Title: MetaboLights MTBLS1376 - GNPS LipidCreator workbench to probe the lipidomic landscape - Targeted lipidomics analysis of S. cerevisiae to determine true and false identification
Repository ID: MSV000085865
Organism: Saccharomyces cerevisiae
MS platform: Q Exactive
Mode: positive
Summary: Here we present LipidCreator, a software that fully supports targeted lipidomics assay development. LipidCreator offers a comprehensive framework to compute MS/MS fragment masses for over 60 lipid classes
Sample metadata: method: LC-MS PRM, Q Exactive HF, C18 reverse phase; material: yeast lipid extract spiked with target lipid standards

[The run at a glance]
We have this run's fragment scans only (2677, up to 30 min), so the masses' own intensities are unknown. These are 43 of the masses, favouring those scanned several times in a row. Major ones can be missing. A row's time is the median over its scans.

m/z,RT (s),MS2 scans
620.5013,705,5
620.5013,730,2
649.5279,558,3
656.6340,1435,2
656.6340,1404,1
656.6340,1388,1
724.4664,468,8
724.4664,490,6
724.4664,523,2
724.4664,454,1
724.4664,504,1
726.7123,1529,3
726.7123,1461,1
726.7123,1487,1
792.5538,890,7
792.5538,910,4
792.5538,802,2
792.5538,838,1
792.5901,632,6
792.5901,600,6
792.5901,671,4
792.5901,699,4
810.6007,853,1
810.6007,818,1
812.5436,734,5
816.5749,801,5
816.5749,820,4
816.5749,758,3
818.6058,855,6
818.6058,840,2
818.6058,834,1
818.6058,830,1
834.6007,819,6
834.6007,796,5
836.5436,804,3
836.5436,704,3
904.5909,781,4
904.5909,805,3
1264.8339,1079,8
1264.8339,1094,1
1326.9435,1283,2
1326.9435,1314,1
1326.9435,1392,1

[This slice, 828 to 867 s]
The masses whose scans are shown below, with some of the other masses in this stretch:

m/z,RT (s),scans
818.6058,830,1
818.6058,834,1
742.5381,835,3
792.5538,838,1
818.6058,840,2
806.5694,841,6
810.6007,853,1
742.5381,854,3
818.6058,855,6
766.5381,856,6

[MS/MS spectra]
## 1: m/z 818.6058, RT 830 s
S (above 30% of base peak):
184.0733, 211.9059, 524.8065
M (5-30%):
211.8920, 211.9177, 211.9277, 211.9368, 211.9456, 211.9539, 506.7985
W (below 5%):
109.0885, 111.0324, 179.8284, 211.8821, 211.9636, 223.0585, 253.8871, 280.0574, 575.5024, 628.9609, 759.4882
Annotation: ether phosphatidylcholine; PC O-40:7; C48H84NO7P; [M+H]+.
Peak assignments: 184.0733 = C5H15NO4P+

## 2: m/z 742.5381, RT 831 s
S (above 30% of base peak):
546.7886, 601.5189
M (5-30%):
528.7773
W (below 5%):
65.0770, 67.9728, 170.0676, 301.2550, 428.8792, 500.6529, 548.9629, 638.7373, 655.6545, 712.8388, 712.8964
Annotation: Level 3: PE 36:3 | C41H76NO8P | [M+H]+. Sum composition; the individual chains are not resolved.
Peak assignments: 601.5189 = C39H69O4+

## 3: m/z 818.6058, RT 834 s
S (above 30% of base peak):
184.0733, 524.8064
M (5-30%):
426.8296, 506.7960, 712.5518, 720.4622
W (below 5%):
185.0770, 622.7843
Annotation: Level 3: PC O-40:7 | C48H84NO7P | [M+H]+.
Peak assignments: 184.0733 = C5H15NO4P+

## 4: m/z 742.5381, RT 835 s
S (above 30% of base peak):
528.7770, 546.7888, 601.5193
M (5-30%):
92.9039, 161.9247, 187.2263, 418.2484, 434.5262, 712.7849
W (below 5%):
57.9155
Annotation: Level 3: PE 36:3 | C41H76NO8P | [M+H]+.
Peak assignments: 601.5193 = C39H69O4+

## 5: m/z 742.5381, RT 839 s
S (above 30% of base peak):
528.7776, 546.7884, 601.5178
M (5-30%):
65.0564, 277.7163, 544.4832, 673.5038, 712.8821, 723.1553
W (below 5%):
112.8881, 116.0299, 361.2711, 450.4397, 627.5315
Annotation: Lipid: PE 36:3 (C41H76NO8P, [M+H]+).
Peak assignments: 601.5178 = C39H69O4+

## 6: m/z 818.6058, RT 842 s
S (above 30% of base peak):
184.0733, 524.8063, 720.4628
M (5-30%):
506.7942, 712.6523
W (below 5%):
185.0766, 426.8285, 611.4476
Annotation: ether phosphatidylcholine; PC O-40:7; C48H84NO7P; [M+H]+.
Peak assignments: 184.0733 = C5H15NO4P+

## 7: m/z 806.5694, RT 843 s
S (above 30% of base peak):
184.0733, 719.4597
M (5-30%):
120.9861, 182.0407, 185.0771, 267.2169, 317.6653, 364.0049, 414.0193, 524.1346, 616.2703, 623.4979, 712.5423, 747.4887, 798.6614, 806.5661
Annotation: Level 3: PC 38:6 | C46H80NO8P | [M+H]+.
Peak assignments: 184.0733 = C5H15NO4P+ | 712.5423 = C44H75NO4P+ loss of C2H6O4 | 806.5661 = precursor

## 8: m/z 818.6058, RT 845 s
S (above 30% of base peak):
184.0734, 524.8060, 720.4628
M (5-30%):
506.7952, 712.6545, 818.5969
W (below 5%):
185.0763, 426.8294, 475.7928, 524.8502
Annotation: [M+H]+ of PC O-40:7, C48H84NO7P (rule-based lipid annotation).
Peak assignments: 184.0734 = C5H15NO4P+ | 818.5969 = precursor

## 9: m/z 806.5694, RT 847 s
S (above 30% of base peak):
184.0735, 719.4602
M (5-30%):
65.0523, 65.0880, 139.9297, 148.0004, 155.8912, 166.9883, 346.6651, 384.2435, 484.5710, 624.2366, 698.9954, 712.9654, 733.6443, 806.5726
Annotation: Level 3: PC 38:6 | C46H80NO8P | [M+H]+.
Peak assignments: 184.0735 = C5H15NO4P+ | 806.5726 = precursor

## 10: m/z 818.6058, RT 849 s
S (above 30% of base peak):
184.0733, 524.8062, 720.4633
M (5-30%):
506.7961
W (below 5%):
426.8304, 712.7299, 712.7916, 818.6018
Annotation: Lipid: PC O-40:7 (C48H84NO7P, [M+H]+).
Peak assignments: 184.0733 = C5H15NO4P+ | 818.6018 = precursor

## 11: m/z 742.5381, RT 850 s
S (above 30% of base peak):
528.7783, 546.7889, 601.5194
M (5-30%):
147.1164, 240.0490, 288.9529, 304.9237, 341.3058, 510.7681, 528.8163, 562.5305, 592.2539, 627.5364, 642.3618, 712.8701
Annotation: PE 36:3, C41H76NO8P, [M+H]+; phosphatidylethanolamine by its class-specific fragments.
Peak assignments: 147.1164 = C11H15+ | 341.3058 = C21H41O3+ | 601.5194 = C39H69O4+

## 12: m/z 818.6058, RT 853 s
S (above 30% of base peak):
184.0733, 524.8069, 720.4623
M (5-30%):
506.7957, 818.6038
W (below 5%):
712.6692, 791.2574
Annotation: ether phosphatidylcholine; PC O-40:7; C48H84NO7P; [M+H]+.
Peak assignments: 184.0733 = C5H15NO4P+ | 818.6038 = precursor

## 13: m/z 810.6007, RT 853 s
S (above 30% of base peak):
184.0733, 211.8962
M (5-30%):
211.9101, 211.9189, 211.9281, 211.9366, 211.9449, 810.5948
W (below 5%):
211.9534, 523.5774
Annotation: Lipid: PC 38:4 (C46H84NO8P, [M+H]+).
Peak assignments: 184.0733 = C5H15NO4P+ | 810.5948 = precursor

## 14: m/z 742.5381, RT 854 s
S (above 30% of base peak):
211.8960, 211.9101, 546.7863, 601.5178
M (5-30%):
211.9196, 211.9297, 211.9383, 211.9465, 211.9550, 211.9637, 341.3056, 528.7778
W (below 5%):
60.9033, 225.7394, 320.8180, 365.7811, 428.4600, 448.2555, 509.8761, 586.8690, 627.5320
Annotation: [M+H]+ of PE 36:3, C41H76NO8P (rule-based lipid annotation). Sum composition; the individual chains are not resolved.
Peak assignments: 341.3056 = C21H41O3+ | 601.5178 = C39H69O4+

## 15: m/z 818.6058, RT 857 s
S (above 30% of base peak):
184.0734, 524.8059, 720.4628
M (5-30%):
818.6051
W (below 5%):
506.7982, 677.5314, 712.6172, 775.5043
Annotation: ether phosphatidylcholine; PC O-40:7; C48H84NO7P; [M+H]+.
Peak assignments: 184.0734 = C5H15NO4P+ | 818.6051 = precursor

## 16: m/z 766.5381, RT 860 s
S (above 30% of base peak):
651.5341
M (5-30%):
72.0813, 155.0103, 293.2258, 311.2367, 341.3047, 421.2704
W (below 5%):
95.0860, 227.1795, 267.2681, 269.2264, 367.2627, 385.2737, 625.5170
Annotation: Ion formula probably C43H77NO8P+. Confidence 0.89. Likely class: Glycerophospholipids.
Peak assignments: 155.0103 = C3H8O5P+ | 227.1795 = C17H23+ | 293.2258 = C22H29+ | 311.2367 = C22H31O+ | 341.3047 = C21H41O3+ | 385.2737 = C25H37O3+ | 651.5341 = C39H74NO4P+•

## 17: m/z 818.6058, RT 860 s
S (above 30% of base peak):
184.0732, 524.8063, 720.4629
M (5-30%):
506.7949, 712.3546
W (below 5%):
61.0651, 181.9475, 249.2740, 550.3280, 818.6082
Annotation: [M+H]+ of PC O-40:7, C48H84NO7P (rule-based lipid annotation).
Peak assignments: 184.0732 = C5H15NO4P+ | 818.6082 = precursor

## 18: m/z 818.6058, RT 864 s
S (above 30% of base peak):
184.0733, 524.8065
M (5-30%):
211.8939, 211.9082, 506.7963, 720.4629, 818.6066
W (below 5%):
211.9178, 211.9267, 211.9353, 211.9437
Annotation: ether phosphatidylcholine; PC O-40:7; C48H84NO7P; [M+H]+.
Peak assignments: 184.0733 = C5H15NO4P+ | 818.6066 = precursor

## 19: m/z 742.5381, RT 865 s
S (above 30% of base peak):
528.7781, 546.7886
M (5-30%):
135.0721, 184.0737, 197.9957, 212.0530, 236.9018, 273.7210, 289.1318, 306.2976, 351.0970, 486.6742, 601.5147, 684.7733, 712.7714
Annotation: Ion formula probably C41H77NO8P+. A better scan would help confirm this. Some main peaks are unassigned, so the spectrum may be mixed.

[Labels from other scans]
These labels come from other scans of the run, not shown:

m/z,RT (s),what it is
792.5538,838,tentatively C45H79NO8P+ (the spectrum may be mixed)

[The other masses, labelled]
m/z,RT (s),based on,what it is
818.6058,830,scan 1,"PC O-40:7, C48H84NO7P [M+H]+"
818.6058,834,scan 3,"PC O-40:7, C48H84NO7P [M+H]+"
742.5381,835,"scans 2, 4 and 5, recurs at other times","PE 36:3, C41H76NO8P [M+H]+ (perhaps background, or a peak's tail)"
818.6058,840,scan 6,"PC O-40:7, C48H84NO7P [M+H]+"
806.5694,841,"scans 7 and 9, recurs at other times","PC 38:6, C46H80NO8P [M+H]+ (perhaps background, or a peak's tail)"
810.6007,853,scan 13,"PC 38:4, C46H84NO8P [M+H]+"
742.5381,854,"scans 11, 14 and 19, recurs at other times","PE 36:3, C41H76NO8P [M+H]+ (perhaps background, or a peak's tail)"
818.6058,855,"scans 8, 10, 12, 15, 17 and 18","PC O-40:7, C48H84NO7P [M+H]+"
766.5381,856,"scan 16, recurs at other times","tentatively C43H77NO8P+ (perhaps background, or a peak's tail)"